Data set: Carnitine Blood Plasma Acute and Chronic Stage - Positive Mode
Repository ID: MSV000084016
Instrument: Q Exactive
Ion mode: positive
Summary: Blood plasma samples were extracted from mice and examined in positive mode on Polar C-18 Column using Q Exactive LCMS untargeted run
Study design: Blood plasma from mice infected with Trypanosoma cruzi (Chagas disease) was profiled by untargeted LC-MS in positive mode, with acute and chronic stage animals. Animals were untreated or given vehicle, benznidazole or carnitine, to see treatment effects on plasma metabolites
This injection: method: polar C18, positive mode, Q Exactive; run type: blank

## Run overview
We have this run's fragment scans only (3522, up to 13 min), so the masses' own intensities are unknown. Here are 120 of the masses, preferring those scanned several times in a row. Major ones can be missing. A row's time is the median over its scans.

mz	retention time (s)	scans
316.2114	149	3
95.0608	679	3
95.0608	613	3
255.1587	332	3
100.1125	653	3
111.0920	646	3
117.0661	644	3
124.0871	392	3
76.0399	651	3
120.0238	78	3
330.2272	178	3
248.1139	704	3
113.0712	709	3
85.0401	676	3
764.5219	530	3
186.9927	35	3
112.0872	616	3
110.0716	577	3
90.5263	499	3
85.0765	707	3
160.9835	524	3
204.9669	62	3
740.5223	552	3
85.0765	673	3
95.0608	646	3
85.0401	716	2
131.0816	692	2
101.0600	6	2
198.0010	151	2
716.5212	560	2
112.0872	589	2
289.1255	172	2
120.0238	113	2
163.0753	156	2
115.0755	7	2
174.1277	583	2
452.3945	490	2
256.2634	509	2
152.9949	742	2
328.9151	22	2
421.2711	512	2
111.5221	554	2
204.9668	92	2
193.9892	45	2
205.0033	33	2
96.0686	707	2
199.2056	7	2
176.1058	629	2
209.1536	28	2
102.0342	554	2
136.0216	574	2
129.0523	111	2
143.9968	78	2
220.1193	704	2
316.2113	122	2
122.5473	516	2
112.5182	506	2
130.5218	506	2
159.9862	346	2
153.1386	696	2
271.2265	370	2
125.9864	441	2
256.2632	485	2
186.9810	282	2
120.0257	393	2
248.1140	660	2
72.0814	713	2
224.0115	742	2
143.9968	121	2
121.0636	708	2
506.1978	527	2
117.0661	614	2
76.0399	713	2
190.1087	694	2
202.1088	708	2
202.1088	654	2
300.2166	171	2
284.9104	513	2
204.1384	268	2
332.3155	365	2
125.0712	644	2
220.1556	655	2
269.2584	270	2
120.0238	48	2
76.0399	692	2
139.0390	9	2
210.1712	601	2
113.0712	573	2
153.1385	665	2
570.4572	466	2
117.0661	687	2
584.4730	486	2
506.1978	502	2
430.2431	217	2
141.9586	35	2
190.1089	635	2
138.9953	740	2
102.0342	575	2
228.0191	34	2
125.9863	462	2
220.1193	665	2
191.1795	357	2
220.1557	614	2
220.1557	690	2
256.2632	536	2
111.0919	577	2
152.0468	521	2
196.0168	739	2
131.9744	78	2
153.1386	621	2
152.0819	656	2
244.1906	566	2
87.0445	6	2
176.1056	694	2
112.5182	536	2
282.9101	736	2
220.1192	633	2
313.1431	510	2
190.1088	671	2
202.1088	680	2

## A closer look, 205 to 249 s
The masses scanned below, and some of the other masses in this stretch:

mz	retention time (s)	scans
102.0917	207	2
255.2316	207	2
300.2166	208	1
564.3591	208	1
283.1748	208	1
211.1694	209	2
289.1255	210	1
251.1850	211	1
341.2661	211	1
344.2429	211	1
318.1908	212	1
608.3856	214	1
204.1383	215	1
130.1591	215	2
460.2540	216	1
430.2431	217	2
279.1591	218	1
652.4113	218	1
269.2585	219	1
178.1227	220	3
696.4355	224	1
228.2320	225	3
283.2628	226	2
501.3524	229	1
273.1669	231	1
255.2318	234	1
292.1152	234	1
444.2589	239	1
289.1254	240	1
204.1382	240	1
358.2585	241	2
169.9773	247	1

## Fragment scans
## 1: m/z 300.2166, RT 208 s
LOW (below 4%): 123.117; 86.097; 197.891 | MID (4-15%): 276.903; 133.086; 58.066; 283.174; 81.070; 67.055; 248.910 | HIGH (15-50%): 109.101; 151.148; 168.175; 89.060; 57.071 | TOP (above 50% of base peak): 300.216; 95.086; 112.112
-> Ion formula C16H30NO4+; adduct and structure open.
Peak formulas, by exact mass: 57.071 C4H9+; 58.066 C3H8N+; 67.055 C5H7+; 81.070 C6H9+; 86.097 C5H12N+; 95.086 C7H11+; 109.101 C8H13+; 112.112 C7H14N+; 123.117 C9H15+; 151.148 C11H19+; 168.175 C11H22N+; 300.216 C16H30NO4+ precursor

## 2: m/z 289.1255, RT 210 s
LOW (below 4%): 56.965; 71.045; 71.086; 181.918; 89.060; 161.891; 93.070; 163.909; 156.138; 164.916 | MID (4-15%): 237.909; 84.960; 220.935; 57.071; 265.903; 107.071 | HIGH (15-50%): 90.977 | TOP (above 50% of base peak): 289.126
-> Ion formula probably C11H22NaO7+. This ion alone may not settle the call.

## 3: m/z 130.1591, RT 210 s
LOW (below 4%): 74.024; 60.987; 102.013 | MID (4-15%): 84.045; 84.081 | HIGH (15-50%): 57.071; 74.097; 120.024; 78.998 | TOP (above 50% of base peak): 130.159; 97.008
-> Ion formula probably C8H20N+.

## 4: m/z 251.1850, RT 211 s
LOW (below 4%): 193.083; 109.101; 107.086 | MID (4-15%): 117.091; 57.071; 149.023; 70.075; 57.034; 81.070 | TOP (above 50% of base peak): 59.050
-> Tentatively Tetrapropylene glycol, CC(O)COC(C)COC(C)COC(C)CO (C12H26O5, [M+H]+). Likely class: Organooxygen compounds.
Candidates for C12H26O5 [M+H]+, with the chance of each: Tetrapropylene glycol, CC(O)COC(C)COC(C)COC(C)CO, p=51%; CC(O)COCC(C)OC(C)COCC(C)O, p=7%; 1-[2-[2-(2-hydroxypropoxy)propoxy]propoxy]propan-2-ol, CC(O)COCC(C)OCC(C)OCC(C)O, p=6%; 3-[3-[3-(3-hydroxypropoxy)propoxy]propoxy]propan-1-ol, OCCCOCCCOCCCOCCCO, p=4%; something else, p=32%
Peak formulas, by exact mass: 57.034 C3H5O+; 57.071 C4H9+; 59.050 C3H7O+; 81.070 C6H9+; 117.091 C6H13O2+

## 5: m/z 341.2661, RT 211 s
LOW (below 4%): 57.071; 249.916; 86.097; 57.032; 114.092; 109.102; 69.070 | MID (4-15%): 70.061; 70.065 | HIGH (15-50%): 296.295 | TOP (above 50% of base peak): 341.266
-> Small ions: 114.092 C6H12NO+, 109.102 C8H13+, 86.097 C5H12N+, 70.065 C4H8N+, 69.070 C5H9+, 57.071 C4H9+. Often a marker: 70.065 (proline immonium); isomers are possible.

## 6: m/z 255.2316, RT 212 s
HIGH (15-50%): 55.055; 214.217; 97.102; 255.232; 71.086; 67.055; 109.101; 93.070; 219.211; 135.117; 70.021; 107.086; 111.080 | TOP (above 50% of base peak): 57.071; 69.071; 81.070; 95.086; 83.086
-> Ion formula C16H31O2+; adduct and structure open. Likely class: Fatty Acyls.
Peak formulas, by exact mass: 55.055 C4H7+; 57.071 C4H9+; 67.055 C5H7+; 69.071 C5H9+; 71.086 C5H11+; 81.070 C6H9+; 83.086 C6H11+; 93.070 C7H9+; 95.086 C7H11+; 97.102 C7H13+; 107.086 C8H11+; 109.101 C8H13+; 111.080 C7H11O+; 135.117 C10H15+; 219.211 C16H27+ (2 H2O lost); 255.232 C16H31O2+ precursor

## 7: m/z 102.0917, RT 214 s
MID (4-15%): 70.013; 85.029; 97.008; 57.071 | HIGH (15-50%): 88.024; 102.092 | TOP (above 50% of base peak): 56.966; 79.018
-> Ion formula probably C5H12NO+. This spectrum alone may not be enough to confirm it. Some main peaks are unassigned, so the spectrum may be mixed.

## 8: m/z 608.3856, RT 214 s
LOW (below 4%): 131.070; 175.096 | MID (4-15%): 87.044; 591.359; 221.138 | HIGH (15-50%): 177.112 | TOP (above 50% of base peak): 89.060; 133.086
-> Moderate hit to HO-PEG13-OH, C(COCCOCCOCCOCCOCCOCCOCCOCCOCCOCCO)OCCOCCO; C26H54O14 as [M+NH4]+. The formula is firmer than the structure.
Peak formulas, by exact mass: 87.044 C4H7O2+; 89.060 C4H9O2+; 133.086 C6H13O3+; 177.112 C8H17O4+; 221.138 C10H21O5+

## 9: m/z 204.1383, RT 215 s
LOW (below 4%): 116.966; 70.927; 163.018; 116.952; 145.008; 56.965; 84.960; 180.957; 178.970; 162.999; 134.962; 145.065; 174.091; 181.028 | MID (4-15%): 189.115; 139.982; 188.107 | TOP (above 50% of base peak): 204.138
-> Ion formula C13H18NO+; adduct and structure open.
Peak formulas, by exact mass: 145.065 C10H9O+ (C3H9N lost); 188.107 C12H14NO+ (CH4 lost); 189.115 C12H15NO+•; 204.138 C13H18NO+ precursor

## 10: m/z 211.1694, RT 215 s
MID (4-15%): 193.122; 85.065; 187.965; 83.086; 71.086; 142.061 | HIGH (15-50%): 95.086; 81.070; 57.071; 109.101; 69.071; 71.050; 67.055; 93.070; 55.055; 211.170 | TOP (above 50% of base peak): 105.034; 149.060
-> Ion C13H23O2+, likely [M+H]+ of C13H22O2; structure open.
Peak formulas, by exact mass: 55.055 C4H7+; 57.071 C4H9+; 67.055 C5H7+; 69.071 C5H9+; 71.050 C4H7O+; 71.086 C5H11+; 81.070 C6H9+; 83.086 C6H11+; 85.065 C5H9O+; 93.070 C7H9+; 95.086 C7H11+; 109.101 C8H13+; 211.170 C13H23O2+ precursor

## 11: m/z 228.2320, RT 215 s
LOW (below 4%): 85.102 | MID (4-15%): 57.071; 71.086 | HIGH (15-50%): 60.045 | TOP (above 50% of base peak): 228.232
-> Ion C14H30NO+, likely [M+H]+ of C14H29NO; structure open.
Candidates for C14H29NO [M+H]+, with the chance of each: N-dodecylacetamide, CCCCCCCCCCCCNC(C)=O, p=48%; something else, p=52%
Peak formulas, by exact mass: 57.071 C4H9+; 60.045 C2H6NO+; 71.086 C5H11+; 85.102 C6H13+; 228.232 C14H30NO+ precursor

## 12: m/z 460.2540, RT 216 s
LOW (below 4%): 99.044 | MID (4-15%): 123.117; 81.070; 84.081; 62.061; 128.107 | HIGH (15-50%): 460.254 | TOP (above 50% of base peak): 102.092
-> Candidate ion formulas, none certain: C22H38NO9+, score 0.87. Under C22H38NO9+: peaks explained: 123.117 C9H15+, 81.070 C6H9+.

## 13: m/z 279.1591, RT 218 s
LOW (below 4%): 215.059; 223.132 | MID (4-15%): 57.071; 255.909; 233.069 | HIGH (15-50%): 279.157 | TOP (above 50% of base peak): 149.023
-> Ion C16H23O4+, likely [M+H]+ of C16H22O4; structure open. Likely class: Benzene and substituted derivatives.
Peak formulas, by exact mass: 57.071 C4H9+; 149.023 C8H5O3+; 279.157 C16H23O4+ precursor

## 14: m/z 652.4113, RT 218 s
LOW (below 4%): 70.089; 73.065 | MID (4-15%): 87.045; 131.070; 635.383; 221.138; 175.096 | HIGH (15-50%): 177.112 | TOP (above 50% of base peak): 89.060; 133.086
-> Formula C28H58O15, ion [M+NH4]+. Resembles HO-PEG14-OH (OCCOCCOCCOCCOCCOCCOCCOCCOCCOCCOCCOCCOCCOCCO) but not peak for peak; possibly an isomer.
Peak formulas, by exact mass: 73.065 C4H9O+; 87.045 C4H7O2+; 89.060 C4H9O2+; 131.070 C6H11O3+; 133.086 C6H13O3+; 175.096 C8H15O4+; 177.112 C8H17O4+; 221.138 C10H21O5+

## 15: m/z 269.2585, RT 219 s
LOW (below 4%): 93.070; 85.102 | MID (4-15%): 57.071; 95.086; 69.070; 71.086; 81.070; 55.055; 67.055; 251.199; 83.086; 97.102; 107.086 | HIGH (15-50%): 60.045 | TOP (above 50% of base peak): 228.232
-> Ion formula C16H33N2O+; adduct and structure open. This ion alone may not settle the call.
Peak formulas, by exact mass: 55.055 C4H7+; 57.071 C4H9+; 60.045 C2H6NO+; 67.055 C5H7+; 69.070 C5H9+; 71.086 C5H11+; 81.070 C6H9+; 83.086 C6H11+; 95.086 C7H11+; 97.102 C7H13+; 107.086 C8H11+; 228.232 C14H30NO+ (C2H3N lost)

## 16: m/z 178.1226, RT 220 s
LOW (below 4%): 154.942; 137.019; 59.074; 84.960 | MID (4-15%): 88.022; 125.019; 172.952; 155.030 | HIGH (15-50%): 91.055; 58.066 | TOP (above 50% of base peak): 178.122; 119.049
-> Ion formula C11H16NO+; adduct and structure open.
Candidates for C11H16NO [M]+, with the chance of each: (3-formylphenyl)methyl-trimethylazanium, C[N+](C)(C)Cc1cccc(C=O)c1, p=34%; (2-formylphenyl)methyl-trimethylazanium, C[N+](C)(C)Cc1ccccc1C=O, p=27%; trimethyl(phenacyl)azanium, C[N+](C)(C)CC(=O)c1ccccc1, p=16%; (4-formylphenyl)methyl-trimethylazanium, C[N+](C)(C)Cc1ccc(C=O)cc1, p=4%; something else, p=19%
Peak formulas, by exact mass: 58.066 C3H8N+; 91.055 C7H7+ (C4H9NO lost); 119.049 C8H7O+ (C3H9N lost); 178.122 C11H16NO+ precursor

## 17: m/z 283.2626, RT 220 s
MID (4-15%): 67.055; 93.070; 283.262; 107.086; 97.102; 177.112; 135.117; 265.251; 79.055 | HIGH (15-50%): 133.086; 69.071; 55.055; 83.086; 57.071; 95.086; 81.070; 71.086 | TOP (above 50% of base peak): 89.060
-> Ion formula C18H35O2+; adduct and structure open.
Peak formulas, by exact mass: 55.055 C4H7+; 57.071 C4H9+; 67.055 C5H7+; 69.071 C5H9+; 71.086 C5H11+; 79.055 C6H7+; 81.070 C6H9+; 83.086 C6H11+; 93.070 C7H9+; 95.086 C7H11+; 97.102 C7H13+; 107.086 C8H11+; 135.117 C10H15+; 283.262 C18H35O2+ precursor

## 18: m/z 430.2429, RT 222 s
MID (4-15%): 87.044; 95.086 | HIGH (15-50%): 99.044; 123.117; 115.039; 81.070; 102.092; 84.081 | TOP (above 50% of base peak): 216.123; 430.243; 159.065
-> Likely COC(=O)CCC(=O)OCCN1C(C)(C)CC(OC(=O)CCC(=O)OC)CC1(C)C (C21H35NO8, [M+H]+). Likely class: Carboxylic acids and derivatives.
Candidates for C21H35NO8 [M+H]+, with the chance of each: COC(=O)CCC(=O)OCCN1C(C)(C)CC(OC(=O)CCC(=O)OC)CC1(C)C, p=76%; something else, p=24%
Peak formulas, by exact mass: 81.070 C6H9+; 84.081 C5H10N+ tetrahydropyridinium (piperidine type); 87.044 C4H7O2+ from *CCC(=O)OC; 95.086 C7H11+; 99.044 C5H7O2+; 102.092 C5H12NO+; 115.039 C5H7O3+ from *C(=O)CCC(=O)OC; 123.117 C9H15+; 159.065 C7H11O4+ from *CCOC(=O)CCC(=O)OC; 216.123 C10H18NO4+; 430.243 C21H36NO8+ precursor

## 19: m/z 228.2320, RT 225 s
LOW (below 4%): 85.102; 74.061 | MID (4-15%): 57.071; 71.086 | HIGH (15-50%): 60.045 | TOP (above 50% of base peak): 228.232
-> Ion C14H30NO+, likely [M+H]+ of C14H29NO; structure open.
Candidates for C14H29NO [M+H]+, with the chance of each: N-dodecylacetamide, CCCCCCCCCCCCNC(C)=O, p=48%; something else, p=52%
Peak formulas, by exact mass: 57.071 C4H9+; 60.045 C2H6NO+; 71.086 C5H11+; 85.102 C6H13+; 228.232 C14H30NO+ precursor

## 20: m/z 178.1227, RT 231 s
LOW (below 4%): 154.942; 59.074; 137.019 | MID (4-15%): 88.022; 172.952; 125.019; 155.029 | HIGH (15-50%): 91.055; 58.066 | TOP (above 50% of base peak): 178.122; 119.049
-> Ion formula C11H16NO+; adduct and structure open.
Candidates for C11H16NO [M]+, with the chance of each: (3-formylphenyl)methyl-trimethylazanium, C[N+](C)(C)Cc1cccc(C=O)c1, p=34%; (2-formylphenyl)methyl-trimethylazanium, C[N+](C)(C)Cc1ccccc1C=O, p=27%; trimethyl(phenacyl)azanium, C[N+](C)(C)CC(=O)c1ccccc1, p=16%; (4-formylphenyl)methyl-trimethylazanium, C[N+](C)(C)Cc1ccc(C=O)cc1, p=4%; something else, p=19%
Peak formulas, by exact mass: 58.066 C3H8N+; 91.055 C7H7+ (C4H9NO lost); 119.049 C8H7O+ (C3H9N lost); 178.122 C11H16NO+ precursor

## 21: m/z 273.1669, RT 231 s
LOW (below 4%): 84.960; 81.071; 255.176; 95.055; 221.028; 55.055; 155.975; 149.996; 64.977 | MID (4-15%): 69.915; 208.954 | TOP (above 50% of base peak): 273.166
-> Small ions: 81.071 C6H9+, 55.055 C4H7+.

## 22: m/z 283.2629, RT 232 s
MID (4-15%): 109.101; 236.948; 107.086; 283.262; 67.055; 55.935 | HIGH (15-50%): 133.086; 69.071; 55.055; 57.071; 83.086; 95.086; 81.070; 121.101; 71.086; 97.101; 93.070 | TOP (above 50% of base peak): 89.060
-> Ion formula C18H35O2+; adduct and structure open.
Peak formulas, by exact mass: 55.055 C4H7+; 57.071 C4H9+; 67.055 C5H7+; 69.071 C5H9+; 71.086 C5H11+; 81.070 C6H9+; 83.086 C6H11+; 93.070 C7H9+; 95.086 C7H11+; 97.101 C7H13+; 107.086 C8H11+; 109.101 C8H13+; 121.101 C9H13+; 283.262 C18H35O2+ precursor

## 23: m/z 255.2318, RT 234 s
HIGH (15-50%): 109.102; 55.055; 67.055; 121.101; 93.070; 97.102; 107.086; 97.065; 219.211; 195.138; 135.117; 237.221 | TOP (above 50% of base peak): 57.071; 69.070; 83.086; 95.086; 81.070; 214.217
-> Ion formula C16H31O2+; adduct and structure open. Likely class: Fatty Acyls.
Peak formulas, by exact mass: 55.055 C4H7+; 57.071 C4H9+; 67.055 C5H7+; 69.070 C5H9+; 81.070 C6H9+; 83.086 C6H11+; 93.070 C7H9+; 95.086 C7H11+; 97.065 C6H9O+; 97.102 C7H13+; 107.086 C8H11+; 109.102 C8H13+; 121.101 C9H13+; 135.117 C10H15+; 219.211 C16H27+ (2 H2O lost)

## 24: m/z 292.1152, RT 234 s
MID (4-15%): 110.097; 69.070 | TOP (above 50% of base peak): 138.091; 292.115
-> Candidate ion formulas, none certain: C8H23NO8P+, score 0.67; C13H19NNaO5+, score 0.11. Under C8H23NO8P+: peaks explained: 138.091 C8H12NO+, 110.097 C7H12N+, 69.070 C5H9+.

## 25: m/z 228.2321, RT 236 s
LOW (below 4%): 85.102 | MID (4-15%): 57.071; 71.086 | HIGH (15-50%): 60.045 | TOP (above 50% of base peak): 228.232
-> Ion C14H30NO+, likely [M+H]+ of C14H29NO; structure open.
Candidates for C14H29NO [M+H]+, with the chance of each: N-dodecylacetamide, CCCCCCCCCCCCNC(C)=O, p=48%; something else, p=52%
Peak formulas, by exact mass: 57.071 C4H9+; 60.045 C2H6NO+; 71.086 C5H11+; 85.102 C6H13+; 228.232 C14H30NO+ precursor

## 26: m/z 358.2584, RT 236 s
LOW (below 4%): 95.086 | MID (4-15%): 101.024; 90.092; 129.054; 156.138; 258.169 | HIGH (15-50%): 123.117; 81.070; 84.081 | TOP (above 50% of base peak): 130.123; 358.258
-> Ion C19H36NO5+, likely [M+H]+ of C19H35NO5; structure open. Likely class: Fatty Acyls.
Peak formulas, by exact mass: 81.070 C6H9+; 84.081 C5H10N+; 90.092 C4H12NO+; 101.024 C4H5O3+; 123.117 C9H15+; 129.054 C6H9O3+; 130.123 C7H16NO+; 156.138 C9H18NO+; 358.258 C19H36NO5+ precursor

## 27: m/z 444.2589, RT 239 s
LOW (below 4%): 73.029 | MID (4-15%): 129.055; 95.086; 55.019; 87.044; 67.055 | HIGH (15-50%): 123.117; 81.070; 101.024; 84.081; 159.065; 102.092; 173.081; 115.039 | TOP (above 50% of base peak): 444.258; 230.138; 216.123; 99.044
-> Ion formula probably C22H38NO8+.
Candidates for C22H37NO8 [M+H]+, with the chance of each: CCOC(=O)CCC(=O)OCCN1C(C)(C)CC(OC(=O)CCC(=O)OC)CC1(C)C (in silico), p=12%; something else, p=88%
Peak formulas, by exact mass: 55.019 C3H3O+; 67.055 C5H7+; 73.029 C3H5O2+; 81.070 C6H9+; 84.081 C5H10N+; 87.044 C4H7O2+; 95.086 C7H11+; 99.044 C5H7O2+; 101.024 C4H5O3+; 102.092 C5H12NO+; 115.039 C5H7O3+; 123.117 C9H15+; 129.055 C6H9O3+; 159.065 C7H11O4+; 173.081 C8H13O4+; 216.123 C10H18NO4+; 230.138 C11H20NO4+; 444.258 C22H38NO8+ precursor

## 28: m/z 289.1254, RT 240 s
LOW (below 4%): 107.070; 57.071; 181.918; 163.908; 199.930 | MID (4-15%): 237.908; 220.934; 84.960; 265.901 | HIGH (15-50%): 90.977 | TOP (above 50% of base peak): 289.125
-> Ion formula probably C11H22NaO7+. This ion alone may not settle the call.

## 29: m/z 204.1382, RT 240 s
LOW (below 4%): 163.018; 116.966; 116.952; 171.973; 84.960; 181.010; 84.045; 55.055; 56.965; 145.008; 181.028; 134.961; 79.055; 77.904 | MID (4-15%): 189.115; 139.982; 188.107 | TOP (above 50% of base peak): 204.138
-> Ion formula C13H18NO+; adduct and structure open.

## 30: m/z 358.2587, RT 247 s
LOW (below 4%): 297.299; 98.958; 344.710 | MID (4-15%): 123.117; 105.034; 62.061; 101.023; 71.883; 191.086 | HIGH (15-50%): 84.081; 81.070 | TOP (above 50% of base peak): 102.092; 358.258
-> Ion formula probably C19H36NO5+.
Candidates for C19H35NO5 [M+H]+, with the chance of each: CCCCOC(=O)CCC(=O)OC1CC(C)(C)N(CCO)C(C)(C)C1 (in silico), p=12%; something else, p=88%
Peak formulas, by exact mass: 62.061 C2H8NO+; 81.070 C6H9+; 84.081 C5H10N+; 101.023 C4H5O3+; 102.092 C5H12NO+; 105.034 C7H5O+; 123.117 C9H15+; 358.258 C19H36NO5+ precursor

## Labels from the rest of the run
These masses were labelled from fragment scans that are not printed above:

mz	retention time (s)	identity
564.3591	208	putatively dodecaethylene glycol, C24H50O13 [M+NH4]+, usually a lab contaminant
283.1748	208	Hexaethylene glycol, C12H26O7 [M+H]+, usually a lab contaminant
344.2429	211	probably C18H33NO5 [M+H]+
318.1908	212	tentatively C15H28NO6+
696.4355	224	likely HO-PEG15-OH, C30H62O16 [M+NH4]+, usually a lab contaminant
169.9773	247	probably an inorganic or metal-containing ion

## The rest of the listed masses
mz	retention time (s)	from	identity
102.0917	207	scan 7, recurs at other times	tentatively C5H12NO+ (the spectrum may be mixed) (perhaps background, or a peak's tail)
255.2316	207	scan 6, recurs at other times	C16H31O2+ (perhaps background, or a peak's tail)
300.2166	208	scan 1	C16H30NO4+
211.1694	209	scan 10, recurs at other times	probably C13H22O2 [M+H]+ (perhaps background, or a peak's tail)
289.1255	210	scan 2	tentatively C11H22NaO7+
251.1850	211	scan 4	tentatively Tetrapropylene glycol, C12H26O5 [M+H]+, usually a lab contaminant
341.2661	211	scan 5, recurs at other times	unassigned (perhaps background, or a peak's tail)
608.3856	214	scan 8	tentatively HO-PEG13-OH or an isomer, C26H54O14 [M+NH4]+, usually a lab contaminant
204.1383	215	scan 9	C13H18NO+
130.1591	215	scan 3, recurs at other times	tentatively C8H20N+ (perhaps background, or a peak's tail)
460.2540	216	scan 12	unassigned
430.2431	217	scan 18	likely COC(=O)CCC(=O)OCCN1C(C)(C)CC(OC(=O)CCC(=O)OC)CC1(C)C, C21H35NO8 [M+H]+, usually a lab contaminant
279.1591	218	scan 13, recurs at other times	probably C16H22O4 [M+H]+ (perhaps background, or a peak's tail)
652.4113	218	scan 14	tentatively HO-PEG14-OH or an isomer, C28H58O15 [M+NH4]+, usually a lab contaminant
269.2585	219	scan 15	probably C16H33N2O+
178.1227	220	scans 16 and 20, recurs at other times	C11H16NO+ (perhaps background, or a peak's tail)
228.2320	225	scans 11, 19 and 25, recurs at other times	probably C14H29NO [M+H]+ (perhaps background, or a peak's tail)
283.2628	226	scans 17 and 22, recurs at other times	C18H35O2+ (perhaps background, or a peak's tail)
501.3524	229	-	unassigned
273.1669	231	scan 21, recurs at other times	unassigned (perhaps background, or a peak's tail)
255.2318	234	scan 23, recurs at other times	C16H31O2+ (perhaps background, or a peak's tail)
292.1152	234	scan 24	unassigned
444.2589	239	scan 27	tentatively C22H38NO8+
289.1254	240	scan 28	tentatively C11H22NaO7+
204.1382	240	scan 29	probably C13H18NO+
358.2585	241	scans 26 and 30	probably C19H35NO5 [M+H]+